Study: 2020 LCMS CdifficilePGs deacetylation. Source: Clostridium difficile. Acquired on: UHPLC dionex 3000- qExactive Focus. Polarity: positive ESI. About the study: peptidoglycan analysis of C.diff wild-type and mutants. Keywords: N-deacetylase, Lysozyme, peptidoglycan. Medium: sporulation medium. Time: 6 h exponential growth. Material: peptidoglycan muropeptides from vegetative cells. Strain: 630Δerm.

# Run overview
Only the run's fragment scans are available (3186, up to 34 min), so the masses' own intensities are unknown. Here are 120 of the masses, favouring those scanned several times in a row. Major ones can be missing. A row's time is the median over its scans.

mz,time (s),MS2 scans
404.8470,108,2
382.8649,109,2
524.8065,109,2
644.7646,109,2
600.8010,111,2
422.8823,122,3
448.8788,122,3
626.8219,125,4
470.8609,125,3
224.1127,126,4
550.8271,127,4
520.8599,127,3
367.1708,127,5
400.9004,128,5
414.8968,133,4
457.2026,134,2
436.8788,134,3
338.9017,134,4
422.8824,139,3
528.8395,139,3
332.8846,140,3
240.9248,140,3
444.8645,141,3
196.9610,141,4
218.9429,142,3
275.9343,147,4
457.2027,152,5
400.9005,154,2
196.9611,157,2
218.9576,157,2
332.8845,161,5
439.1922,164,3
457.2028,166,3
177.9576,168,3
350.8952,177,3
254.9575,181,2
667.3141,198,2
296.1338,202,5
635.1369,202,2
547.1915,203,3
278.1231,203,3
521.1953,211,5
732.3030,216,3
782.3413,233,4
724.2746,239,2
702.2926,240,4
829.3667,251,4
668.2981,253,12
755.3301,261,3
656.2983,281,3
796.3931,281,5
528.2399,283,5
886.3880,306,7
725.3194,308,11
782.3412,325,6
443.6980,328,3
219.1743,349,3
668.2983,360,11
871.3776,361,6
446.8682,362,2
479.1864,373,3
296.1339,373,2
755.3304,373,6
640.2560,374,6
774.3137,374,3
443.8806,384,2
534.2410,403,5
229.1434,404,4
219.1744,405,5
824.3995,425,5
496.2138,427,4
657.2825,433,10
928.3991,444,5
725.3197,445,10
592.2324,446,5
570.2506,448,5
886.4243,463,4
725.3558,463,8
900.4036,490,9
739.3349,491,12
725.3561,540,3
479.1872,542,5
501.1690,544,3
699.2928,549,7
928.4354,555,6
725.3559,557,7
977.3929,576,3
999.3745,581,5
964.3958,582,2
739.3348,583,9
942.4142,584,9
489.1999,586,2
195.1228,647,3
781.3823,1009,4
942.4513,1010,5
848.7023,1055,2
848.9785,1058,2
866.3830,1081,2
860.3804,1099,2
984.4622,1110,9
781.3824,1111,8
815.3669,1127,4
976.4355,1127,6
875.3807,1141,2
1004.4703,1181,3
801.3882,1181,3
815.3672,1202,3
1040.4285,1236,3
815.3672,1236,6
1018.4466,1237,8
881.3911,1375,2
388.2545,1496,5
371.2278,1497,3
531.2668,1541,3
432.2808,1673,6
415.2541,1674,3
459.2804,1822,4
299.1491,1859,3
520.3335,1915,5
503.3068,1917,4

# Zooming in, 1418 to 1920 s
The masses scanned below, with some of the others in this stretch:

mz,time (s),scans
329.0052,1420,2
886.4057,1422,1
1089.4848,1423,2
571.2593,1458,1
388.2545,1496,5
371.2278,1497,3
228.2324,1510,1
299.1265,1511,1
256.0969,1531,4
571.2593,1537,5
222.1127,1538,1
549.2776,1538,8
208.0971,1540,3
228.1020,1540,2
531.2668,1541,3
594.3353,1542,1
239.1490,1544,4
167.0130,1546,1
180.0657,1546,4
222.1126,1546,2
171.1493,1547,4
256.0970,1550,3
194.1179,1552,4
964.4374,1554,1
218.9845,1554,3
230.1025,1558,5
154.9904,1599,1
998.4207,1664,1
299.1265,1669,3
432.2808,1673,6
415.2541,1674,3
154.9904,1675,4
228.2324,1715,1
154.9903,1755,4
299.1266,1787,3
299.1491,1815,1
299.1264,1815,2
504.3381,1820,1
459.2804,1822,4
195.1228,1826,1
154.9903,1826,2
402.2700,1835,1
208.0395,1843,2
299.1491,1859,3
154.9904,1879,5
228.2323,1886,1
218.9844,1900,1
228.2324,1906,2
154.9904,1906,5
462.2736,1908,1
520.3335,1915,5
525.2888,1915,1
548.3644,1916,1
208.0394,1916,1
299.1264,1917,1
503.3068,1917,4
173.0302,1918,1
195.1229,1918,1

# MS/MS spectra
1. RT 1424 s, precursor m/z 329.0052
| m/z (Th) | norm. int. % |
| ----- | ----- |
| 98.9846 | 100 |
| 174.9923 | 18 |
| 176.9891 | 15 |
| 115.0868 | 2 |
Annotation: Ion C10H14KN2O4S2+, likely [M+K]+ of C10H14N2O4S2; structure open. Class: Benzene and substituted derivatives. A better scan would help confirm this.
Fragment ions: 98.9846: C2H4KO2+ | 176.9891: C6H6KN2S+ loss of C4H8O4S

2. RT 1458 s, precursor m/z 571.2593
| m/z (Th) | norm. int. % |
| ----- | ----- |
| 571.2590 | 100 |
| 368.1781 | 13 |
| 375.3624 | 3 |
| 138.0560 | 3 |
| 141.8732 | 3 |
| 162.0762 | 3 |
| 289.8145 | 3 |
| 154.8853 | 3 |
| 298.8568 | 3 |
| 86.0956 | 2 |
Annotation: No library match. No confident formula. Precursor loses C8H13NO5 to 368.1781. Low-mass fragments fit 138.0560 C7H8NO2+.

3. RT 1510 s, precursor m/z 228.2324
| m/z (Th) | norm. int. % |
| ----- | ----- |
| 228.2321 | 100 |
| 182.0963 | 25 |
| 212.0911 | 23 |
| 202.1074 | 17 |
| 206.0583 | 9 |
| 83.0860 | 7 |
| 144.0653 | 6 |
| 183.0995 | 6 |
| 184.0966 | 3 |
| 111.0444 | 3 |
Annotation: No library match. No confident formula. Low-mass fragments fit 83.0860 C6H11+.

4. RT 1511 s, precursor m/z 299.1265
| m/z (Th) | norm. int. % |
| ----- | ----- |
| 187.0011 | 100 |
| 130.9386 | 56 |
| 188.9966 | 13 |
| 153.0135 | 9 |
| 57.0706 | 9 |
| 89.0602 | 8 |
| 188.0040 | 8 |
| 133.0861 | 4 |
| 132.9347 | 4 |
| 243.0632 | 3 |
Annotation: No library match. No confident formula. Low-mass fragments fit 89.0602 C4H9O2+, 57.0706 C4H9+.

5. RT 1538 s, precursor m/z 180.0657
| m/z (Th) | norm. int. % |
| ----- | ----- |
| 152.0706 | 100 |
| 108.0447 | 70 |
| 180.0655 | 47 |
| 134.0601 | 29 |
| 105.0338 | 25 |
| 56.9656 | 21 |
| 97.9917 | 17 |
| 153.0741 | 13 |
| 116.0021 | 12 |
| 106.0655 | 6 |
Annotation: Ion C9H10NO3+, likely [M+H]+ of C9H9NO3; structure open.
Fragment ions: 105.0338: C7H5O+ loss of C2H5NO2 | 106.0655: C7H8N+ loss of C2H2O3 | 108.0447: C6H6NO+ loss of C3H4O2 | 134.0601: C8H8NO+ loss of CH2O2 | 152.0706: C8H10NO2+ loss of CO | 180.0655: precursor

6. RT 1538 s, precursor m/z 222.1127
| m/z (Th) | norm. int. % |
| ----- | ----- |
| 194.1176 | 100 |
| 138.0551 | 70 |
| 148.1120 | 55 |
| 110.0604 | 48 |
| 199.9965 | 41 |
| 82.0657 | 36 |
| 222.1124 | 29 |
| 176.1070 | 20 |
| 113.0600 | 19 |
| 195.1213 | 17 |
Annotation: Ion C12H16NO3+, likely [M+H]+ of C12H15NO3; structure open.
Fragment ions: 82.0657: C5H8N+ loss of C7H8O3 | 110.0604: C6H8NO+ loss of C6H8O2 | 113.0600: C6H9O2+ loss of C6H7NO | 138.0551: C7H8NO2+ loss of C5H8O | 148.1120: C10H14N+ loss of C2H2O3 | 176.1070: C11H14NO+ loss of CH2O2 | 194.1176: C11H16NO2+ loss of CO | 222.1124: precursor

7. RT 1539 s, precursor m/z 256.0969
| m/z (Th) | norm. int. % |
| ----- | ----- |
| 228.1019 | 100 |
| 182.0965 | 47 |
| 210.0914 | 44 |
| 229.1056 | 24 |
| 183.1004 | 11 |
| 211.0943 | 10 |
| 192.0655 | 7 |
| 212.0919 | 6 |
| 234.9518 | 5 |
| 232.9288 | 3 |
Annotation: Tentative composition C15H14NO3+.
Fragment ions: 182.0965: C13H12N+ loss of C2H2O3 | 192.0655: C10H10NO3+ loss of C5H4 | 210.0914: C14H12NO+ loss of CH2O2 | 228.1019: C14H14NO2+ loss of CO

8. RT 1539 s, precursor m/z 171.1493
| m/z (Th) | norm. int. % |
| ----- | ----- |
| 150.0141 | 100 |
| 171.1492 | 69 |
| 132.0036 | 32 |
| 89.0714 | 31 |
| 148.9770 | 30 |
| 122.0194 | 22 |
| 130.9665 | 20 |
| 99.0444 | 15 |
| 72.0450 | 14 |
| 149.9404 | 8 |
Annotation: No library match. No confident formula. Low-mass fragments fit 89.0714 C3H9N2O+, 72.0450 C3H6NO+.

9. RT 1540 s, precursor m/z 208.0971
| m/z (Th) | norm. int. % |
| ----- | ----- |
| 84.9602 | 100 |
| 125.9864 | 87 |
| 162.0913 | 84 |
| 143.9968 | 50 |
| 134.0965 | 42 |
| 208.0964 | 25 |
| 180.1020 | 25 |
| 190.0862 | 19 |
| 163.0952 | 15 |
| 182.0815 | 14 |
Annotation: Ion C11H14NO3+, likely [M+H]+ of C11H13NO3; structure open. Some main peaks are unassigned, so the spectrum may be mixed.

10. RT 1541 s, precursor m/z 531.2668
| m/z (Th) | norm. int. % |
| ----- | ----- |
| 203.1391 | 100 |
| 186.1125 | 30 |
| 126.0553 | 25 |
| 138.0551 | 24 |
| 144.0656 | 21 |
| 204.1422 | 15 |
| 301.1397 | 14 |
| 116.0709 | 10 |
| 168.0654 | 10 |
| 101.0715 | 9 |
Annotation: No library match. No confident formula. Low-mass fragments fit 144.0656 C6H10NO3+, 138.0551 C7H8NO2+, 126.0553 C6H8NO2+, 116.0709 C5H10NO2+, 101.0715 C4H9N2O+.

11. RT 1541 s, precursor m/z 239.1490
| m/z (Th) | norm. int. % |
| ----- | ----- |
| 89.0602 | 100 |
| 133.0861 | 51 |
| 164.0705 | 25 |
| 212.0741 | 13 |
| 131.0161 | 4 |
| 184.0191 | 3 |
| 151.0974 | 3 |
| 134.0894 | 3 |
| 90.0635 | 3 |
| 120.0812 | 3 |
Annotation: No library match. No confident formula. Low-mass fragments fit 133.0861 C6H13O3+, 89.0602 C4H9O2+.

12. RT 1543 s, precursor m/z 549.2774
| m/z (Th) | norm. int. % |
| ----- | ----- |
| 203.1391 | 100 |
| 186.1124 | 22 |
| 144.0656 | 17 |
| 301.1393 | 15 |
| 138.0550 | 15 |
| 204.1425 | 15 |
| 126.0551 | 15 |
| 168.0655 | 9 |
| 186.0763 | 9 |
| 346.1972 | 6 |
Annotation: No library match. No confident formula. Low-mass fragments fit 144.0656 C6H10NO3+, 126.0551 C6H8NO2+.

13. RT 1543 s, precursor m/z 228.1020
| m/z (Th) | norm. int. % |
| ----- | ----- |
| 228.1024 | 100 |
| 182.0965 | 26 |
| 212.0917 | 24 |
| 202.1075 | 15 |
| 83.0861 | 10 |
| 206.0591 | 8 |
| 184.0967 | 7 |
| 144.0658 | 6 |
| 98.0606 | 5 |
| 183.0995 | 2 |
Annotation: Ion C14H14NO2+, likely [M+H]+ of C14H13NO2; structure open.

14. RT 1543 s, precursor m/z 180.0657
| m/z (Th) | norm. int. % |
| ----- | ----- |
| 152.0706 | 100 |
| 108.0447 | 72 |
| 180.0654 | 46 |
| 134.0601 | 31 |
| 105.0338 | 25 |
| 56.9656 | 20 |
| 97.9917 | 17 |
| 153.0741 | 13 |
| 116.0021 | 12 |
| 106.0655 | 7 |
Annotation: Ion C9H10NO3+, likely [M+H]+ of C9H9NO3; structure open.
Fragment ions: 105.0338: C7H5O+ loss of C2H5NO2 | 106.0655: C7H8N+ loss of C2H2O3 | 108.0447: C6H6NO+ loss of C3H4O2 | 134.0601: C8H8NO+ loss of CH2O2 | 152.0706: C8H10NO2+ loss of CO | 180.0654: precursor

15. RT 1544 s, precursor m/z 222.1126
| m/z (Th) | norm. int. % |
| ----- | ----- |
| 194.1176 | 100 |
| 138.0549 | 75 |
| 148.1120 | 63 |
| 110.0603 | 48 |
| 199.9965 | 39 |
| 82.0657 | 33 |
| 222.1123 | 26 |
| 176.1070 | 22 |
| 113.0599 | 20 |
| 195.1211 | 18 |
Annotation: Ion C12H16NO3+, likely [M+H]+ of C12H15NO3; structure open.
Fragment ions: 82.0657: C5H8N+ loss of C7H8O3 | 110.0603: C6H8NO+ loss of C6H8O2 | 113.0599: C6H9O2+ loss of C6H7NO | 138.0549: C7H8NO2+ loss of C5H8O | 148.1120: C10H14N+ loss of C2H2O3 | 176.1070: C11H14NO+ loss of CH2O2 | 194.1176: C11H16NO2+ loss of CO | 222.1123: precursor

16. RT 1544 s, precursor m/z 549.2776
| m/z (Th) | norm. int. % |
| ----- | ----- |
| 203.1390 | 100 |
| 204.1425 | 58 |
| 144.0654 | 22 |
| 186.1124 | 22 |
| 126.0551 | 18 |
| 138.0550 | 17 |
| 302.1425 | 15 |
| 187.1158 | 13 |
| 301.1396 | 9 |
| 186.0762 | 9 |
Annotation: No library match. No confident formula. Low-mass fragments fit 144.0654 C6H10NO3+, 126.0551 C6H8NO2+.

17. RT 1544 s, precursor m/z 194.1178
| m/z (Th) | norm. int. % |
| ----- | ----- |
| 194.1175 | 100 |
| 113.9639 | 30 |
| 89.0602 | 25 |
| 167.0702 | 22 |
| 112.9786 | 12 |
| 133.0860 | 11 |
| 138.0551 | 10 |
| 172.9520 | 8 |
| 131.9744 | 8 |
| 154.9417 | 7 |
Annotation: Tentative composition C11H16NO2+.

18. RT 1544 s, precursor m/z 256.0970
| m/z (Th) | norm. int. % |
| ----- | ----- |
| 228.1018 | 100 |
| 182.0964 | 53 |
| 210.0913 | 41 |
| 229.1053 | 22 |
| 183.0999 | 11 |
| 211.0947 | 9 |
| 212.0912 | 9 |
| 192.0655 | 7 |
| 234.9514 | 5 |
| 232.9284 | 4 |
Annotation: Tentative composition C15H14NO3+.
Fragment ions: 182.0964: C13H12N+ loss of C2H2O3 | 192.0655: C10H10NO3+ loss of C5H4 | 210.0913: C14H12NO+ loss of CH2O2 | 228.1018: C14H14NO2+ loss of CO

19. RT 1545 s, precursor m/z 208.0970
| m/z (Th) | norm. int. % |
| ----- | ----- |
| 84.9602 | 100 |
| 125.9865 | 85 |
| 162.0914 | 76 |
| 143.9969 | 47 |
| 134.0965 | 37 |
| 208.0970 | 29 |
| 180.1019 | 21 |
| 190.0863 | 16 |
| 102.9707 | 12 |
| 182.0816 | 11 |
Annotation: Ion C11H14NO3+, likely [M+H]+ of C11H13NO3; structure open. Some main peaks are unassigned, so the spectrum may be mixed.

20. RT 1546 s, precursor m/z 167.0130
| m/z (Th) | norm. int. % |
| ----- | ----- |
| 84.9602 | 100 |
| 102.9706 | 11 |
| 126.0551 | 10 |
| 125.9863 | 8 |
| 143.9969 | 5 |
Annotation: Reads as calcium adduct ion (CaC5H7N2O2+).

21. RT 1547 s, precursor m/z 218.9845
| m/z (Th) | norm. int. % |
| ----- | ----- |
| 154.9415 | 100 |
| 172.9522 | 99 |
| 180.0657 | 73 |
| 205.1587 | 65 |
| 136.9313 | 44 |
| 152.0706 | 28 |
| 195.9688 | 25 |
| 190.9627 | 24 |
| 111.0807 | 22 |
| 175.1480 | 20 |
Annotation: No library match. No confident formula.

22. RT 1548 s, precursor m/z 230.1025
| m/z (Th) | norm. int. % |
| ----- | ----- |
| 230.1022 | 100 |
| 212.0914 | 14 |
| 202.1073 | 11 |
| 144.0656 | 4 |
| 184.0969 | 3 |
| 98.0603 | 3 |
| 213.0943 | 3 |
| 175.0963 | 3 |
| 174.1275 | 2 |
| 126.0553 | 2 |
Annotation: Tentative composition C10H16NO5+.
Fragment ions: 98.0603: C5H8NO+ loss of C5H8O4 | 126.0553: C6H8NO2+ loss of C4H8O3 | 144.0656: C6H10NO3+ loss of C4H6O2 | 175.0963: C8H15O4+ loss of C2HNO | 184.0969: C9H14NO3+ loss of CH2O2 | 202.1073: C9H16NO4+ loss of CO | 212.0914: C10H14NO4+ loss of H2O | 230.1022: precursor

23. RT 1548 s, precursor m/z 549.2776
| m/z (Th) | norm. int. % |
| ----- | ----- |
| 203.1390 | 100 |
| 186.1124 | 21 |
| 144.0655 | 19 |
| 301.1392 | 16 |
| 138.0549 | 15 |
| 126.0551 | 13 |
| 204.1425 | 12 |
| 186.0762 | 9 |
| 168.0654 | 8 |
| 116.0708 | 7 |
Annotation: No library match. No confident formula. Low-mass fragments fit 144.0655 C6H10NO3+, 126.0551 C6H8NO2+, 116.0708 C5H10NO2+.

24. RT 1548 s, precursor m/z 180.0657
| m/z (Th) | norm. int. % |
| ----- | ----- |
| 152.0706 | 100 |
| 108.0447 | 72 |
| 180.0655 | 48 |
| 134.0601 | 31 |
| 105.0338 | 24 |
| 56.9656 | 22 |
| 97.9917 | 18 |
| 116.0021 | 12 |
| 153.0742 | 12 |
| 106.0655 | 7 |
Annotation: Ion C9H10NO3+, likely [M+H]+ of C9H9NO3; structure open.
Fragment ions: 105.0338: C7H5O+ loss of C2H5NO2 | 106.0655: C7H8N+ loss of C2H2O3 | 108.0447: C6H6NO+ loss of C3H4O2 | 134.0601: C8H8NO+ loss of CH2O2 | 152.0706: C8H10NO2+ loss of CO | 180.0655: precursor

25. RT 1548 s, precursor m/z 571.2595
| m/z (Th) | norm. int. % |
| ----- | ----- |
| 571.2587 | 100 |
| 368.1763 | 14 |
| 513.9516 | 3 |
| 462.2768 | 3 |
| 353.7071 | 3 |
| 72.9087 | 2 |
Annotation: Tentatively Naldemedine, CC(C)(NC(=O)C1=C(O)C2Oc3c(O)ccc4c3C23CCN(CC2CC2)C(C4)C3(O)C1)c1nc(-c2ccccc2)no1 (C32H34N4O6, [M+H]+).
Fragment ions: 368.1763: C24H22N3O+ | 571.2587: precursor
Structure candidates for C32H34N4O6 [M+H]+, most likely first: 0.68 Naldemedine, CC(C)(NC(=O)C1=C(O)C2Oc3c(O)ccc4c3C23CCN(CC2CC2)C(C4)C3(O)C1)c1nc(-c2ccccc2)no1 | 0.32 none of these

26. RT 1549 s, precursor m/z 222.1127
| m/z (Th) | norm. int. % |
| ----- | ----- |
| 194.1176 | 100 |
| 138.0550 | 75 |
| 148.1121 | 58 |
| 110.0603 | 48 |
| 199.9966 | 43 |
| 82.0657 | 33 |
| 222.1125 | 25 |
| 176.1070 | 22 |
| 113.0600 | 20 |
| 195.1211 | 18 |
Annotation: Ion C12H16NO3+, likely [M+H]+ of C12H15NO3; structure open.
Fragment ions: 82.0657: C5H8N+ loss of C7H8O3 | 110.0603: C6H8NO+ loss of C6H8O2 | 113.0600: C6H9O2+ loss of C6H7NO | 138.0550: C7H8NO2+ loss of C5H8O | 148.1121: C10H14N+ loss of C2H2O3 | 176.1070: C11H14NO+ loss of CH2O2 | 194.1176: C11H16NO2+ loss of CO | 222.1125: precursor

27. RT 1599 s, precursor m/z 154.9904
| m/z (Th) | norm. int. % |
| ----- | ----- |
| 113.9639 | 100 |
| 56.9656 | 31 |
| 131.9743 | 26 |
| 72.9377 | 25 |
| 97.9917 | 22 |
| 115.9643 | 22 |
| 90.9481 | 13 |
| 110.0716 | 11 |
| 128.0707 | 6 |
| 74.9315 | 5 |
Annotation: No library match. No confident formula.

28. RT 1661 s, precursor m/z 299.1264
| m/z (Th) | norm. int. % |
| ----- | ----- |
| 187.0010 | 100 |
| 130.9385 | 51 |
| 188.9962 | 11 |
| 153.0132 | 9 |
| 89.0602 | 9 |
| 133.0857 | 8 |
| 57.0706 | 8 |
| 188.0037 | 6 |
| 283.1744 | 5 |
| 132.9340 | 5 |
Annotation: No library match. No confident formula. Low-mass fragments fit 89.0602 C4H9O2+, 57.0706 C4H9+.

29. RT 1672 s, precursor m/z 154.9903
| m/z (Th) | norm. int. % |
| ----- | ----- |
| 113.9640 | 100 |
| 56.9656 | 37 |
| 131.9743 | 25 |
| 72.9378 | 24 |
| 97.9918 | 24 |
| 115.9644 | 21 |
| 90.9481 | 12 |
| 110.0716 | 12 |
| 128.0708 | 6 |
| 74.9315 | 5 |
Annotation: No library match. No confident formula.

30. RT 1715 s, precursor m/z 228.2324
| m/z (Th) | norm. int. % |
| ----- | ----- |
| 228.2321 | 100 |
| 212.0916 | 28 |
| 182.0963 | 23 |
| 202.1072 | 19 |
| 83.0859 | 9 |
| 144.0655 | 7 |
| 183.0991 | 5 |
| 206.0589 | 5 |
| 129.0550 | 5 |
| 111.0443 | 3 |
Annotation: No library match. No confident formula. Low-mass fragments fit 83.0859 C6H11+.

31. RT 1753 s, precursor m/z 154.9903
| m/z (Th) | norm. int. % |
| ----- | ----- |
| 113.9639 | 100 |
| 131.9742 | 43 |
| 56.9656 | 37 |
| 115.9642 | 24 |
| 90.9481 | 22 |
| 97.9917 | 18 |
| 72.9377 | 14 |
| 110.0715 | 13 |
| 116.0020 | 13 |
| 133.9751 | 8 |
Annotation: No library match. No confident formula.

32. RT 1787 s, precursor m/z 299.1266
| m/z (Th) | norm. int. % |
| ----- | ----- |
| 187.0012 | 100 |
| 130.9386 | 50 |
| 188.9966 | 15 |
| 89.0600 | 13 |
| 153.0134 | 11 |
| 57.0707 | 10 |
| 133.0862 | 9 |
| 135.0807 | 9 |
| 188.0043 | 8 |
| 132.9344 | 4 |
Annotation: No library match. No confident formula. Low-mass fragments fit 135.0807 C9H11O+, 133.0862 C6H13O3+, 89.0600 C4H9O2+.

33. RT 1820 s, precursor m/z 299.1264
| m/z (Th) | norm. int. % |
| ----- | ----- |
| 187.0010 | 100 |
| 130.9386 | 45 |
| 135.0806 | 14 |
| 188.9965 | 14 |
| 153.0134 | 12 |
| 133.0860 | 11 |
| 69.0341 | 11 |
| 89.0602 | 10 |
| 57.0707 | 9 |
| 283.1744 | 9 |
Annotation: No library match. No confident formula. Low-mass fragments fit 135.0806 C9H11O+, 133.0860 C6H13O3+, 89.0602 C4H9O2+, 69.0341 C4H5O+, 57.0707 C4H9+.

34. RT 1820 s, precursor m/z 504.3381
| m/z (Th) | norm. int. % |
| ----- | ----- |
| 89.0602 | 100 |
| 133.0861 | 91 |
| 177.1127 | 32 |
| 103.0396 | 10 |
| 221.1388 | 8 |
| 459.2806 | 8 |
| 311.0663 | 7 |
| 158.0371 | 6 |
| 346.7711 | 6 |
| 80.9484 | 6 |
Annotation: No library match. Candidate ion formulas, none certain: C26H50NO6S+, score 0.45. Low-mass fragments fit 133.0861 C6H13O3+, 103.0396 C4H7O3+, 89.0602 C4H9O2+.

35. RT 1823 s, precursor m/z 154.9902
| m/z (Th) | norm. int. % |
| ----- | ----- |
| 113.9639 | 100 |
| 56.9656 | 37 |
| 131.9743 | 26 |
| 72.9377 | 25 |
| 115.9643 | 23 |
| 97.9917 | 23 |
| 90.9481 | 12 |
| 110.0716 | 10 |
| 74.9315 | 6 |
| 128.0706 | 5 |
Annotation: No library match. No confident formula.

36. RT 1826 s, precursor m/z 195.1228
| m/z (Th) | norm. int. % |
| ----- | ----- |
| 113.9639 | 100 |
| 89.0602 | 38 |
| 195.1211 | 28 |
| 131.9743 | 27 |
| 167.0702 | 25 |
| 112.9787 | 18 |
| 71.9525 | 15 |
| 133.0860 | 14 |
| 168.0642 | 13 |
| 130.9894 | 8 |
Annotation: Tentative composition C11H16NO2+. The selected precursor is its M+1 isotope peak.

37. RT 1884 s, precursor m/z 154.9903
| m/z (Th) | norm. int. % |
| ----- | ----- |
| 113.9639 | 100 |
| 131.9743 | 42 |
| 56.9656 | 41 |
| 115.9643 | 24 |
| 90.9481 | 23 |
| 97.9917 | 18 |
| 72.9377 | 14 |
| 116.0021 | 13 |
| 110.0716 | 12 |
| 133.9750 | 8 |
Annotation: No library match. No confident formula.

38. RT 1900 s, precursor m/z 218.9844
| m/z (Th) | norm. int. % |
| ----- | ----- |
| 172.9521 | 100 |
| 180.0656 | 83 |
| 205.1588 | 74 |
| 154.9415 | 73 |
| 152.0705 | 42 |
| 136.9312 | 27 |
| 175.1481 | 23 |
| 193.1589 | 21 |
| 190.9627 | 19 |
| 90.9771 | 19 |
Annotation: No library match. No confident formula.

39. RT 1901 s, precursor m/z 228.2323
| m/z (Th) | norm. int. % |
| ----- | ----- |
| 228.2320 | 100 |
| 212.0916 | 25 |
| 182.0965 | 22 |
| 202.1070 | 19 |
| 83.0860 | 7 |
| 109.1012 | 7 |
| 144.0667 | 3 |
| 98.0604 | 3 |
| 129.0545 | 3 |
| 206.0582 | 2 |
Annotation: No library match. No confident formula. Low-mass fragments fit 83.0860 C6H11+.

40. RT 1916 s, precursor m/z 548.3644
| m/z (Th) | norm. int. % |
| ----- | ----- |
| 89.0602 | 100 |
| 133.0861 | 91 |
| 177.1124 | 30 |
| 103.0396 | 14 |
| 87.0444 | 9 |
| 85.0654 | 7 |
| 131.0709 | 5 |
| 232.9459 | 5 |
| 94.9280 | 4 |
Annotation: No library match. Candidate ion formulas, none certain: C31H50NO7+, score 0.23. Low-mass fragments fit 133.0861 C6H13O3+, 103.0396 C4H7O3+, 89.0602 C4H9O2+, 87.0444 C4H7O2+, 85.0654 C5H9O+.

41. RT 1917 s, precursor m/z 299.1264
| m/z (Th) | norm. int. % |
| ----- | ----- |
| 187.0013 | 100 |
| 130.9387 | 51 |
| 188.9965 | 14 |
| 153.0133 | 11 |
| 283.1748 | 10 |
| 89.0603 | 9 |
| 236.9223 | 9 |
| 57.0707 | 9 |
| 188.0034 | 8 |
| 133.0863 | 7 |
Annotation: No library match. No confident formula. Low-mass fragments fit 133.0863 C6H13O3+, 89.0603 C4H9O2+, 57.0707 C4H9+.

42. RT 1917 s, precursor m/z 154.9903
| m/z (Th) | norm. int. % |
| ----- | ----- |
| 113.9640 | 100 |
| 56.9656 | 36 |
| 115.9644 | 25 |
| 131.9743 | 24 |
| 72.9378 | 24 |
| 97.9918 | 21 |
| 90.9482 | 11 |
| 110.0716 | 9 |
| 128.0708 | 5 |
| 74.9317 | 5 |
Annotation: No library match. No confident formula.

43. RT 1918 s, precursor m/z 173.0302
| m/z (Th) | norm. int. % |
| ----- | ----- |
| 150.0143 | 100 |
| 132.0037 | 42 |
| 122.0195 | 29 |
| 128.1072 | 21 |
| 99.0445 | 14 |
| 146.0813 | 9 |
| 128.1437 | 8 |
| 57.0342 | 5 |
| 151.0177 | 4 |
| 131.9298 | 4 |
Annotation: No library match. No confident formula.

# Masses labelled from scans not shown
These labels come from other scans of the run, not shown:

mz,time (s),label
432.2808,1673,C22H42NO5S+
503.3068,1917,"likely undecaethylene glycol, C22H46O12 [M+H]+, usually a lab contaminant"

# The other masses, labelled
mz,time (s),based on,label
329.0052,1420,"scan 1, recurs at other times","probably C10H14N2O4S2 [M+K]+ (perhaps background, or a peak's tail)"
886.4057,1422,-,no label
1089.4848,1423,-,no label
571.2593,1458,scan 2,no label
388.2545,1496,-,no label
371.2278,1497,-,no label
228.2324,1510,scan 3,no label
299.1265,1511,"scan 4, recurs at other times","no label (perhaps background, or a peak's tail)"
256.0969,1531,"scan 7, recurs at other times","tentatively C15H14NO3+ (perhaps background, or a peak's tail)"
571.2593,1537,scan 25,"tentatively Naldemedine, C32H34N4O6 [M+H]+"
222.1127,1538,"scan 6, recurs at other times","probably C12H15NO3 [M+H]+ (perhaps background, or a peak's tail)"
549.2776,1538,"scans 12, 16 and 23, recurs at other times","no label (perhaps background, or a peak's tail)"
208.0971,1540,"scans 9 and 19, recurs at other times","probably C11H13NO3 [M+H]+ (the spectrum may be mixed) (perhaps background, or a peak's tail)"
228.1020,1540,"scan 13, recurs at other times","probably C14H13NO2 [M+H]+ (perhaps background, or a peak's tail)"
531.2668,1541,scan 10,no label
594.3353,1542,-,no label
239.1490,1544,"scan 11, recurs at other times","no label (perhaps background, or a peak's tail)"
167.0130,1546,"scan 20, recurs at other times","probably a calcium adduct ion (perhaps background, or a peak's tail)"
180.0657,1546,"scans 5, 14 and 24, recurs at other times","probably C9H9NO3 [M+H]+ (perhaps background, or a peak's tail)"
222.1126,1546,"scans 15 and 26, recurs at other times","probably C12H15NO3 [M+H]+ (perhaps background, or a peak's tail)"
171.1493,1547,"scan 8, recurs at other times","no label (perhaps background, or a peak's tail)"
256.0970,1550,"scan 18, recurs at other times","tentatively C15H14NO3+ (perhaps background, or a peak's tail)"
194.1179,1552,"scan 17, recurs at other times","tentatively C11H16NO2+ (perhaps background, or a peak's tail)"
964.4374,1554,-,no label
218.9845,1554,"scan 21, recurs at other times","no label (perhaps background, or a peak's tail)"
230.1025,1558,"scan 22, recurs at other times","tentatively C10H16NO5+ (perhaps background, or a peak's tail)"
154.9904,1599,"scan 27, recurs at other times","no label (perhaps background, or a peak's tail)"
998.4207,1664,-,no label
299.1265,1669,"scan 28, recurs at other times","no label (perhaps background, or a peak's tail)"
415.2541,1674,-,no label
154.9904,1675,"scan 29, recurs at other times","no label (perhaps background, or a peak's tail)"
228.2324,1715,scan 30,no label
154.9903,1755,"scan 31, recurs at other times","no label (perhaps background, or a peak's tail)"
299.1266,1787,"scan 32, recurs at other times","no label (perhaps background, or a peak's tail)"
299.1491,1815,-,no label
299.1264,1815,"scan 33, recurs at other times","no label (perhaps background, or a peak's tail)"
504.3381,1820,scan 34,no label
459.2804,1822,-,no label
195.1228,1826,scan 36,perhaps an isotope peak of C11H16NO2+
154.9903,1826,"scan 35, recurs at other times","no label (perhaps background, or a peak's tail)"
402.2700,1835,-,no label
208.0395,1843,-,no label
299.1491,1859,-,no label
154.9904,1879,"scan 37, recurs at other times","no label (perhaps background, or a peak's tail)"
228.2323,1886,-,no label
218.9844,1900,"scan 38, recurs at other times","no label (perhaps background, or a peak's tail)"
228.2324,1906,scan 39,no label
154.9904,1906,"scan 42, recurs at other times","no label (perhaps background, or a peak's tail)"
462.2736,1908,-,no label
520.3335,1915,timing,"probably [M+NH4]+ of the molecule that gives 503.3068 (likely undecaethylene glycol), usually a lab contaminant"
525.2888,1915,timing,"probably [M+Na]+ of the molecule that gives 503.3068 (likely undecaethylene glycol), usually a lab contaminant"
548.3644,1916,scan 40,no label
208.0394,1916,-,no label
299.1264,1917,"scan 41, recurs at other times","no label (perhaps background, or a peak's tail)"
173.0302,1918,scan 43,no label
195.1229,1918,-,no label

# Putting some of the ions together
- At 1917 s, 3 masses probably come from one molecule, likely undecaethylene glycol (C22H46O12), usually a lab contaminant: 503.3068 [M+H]+, 525.2888 [M+Na]+ and 520.3335 [M+NH4]+.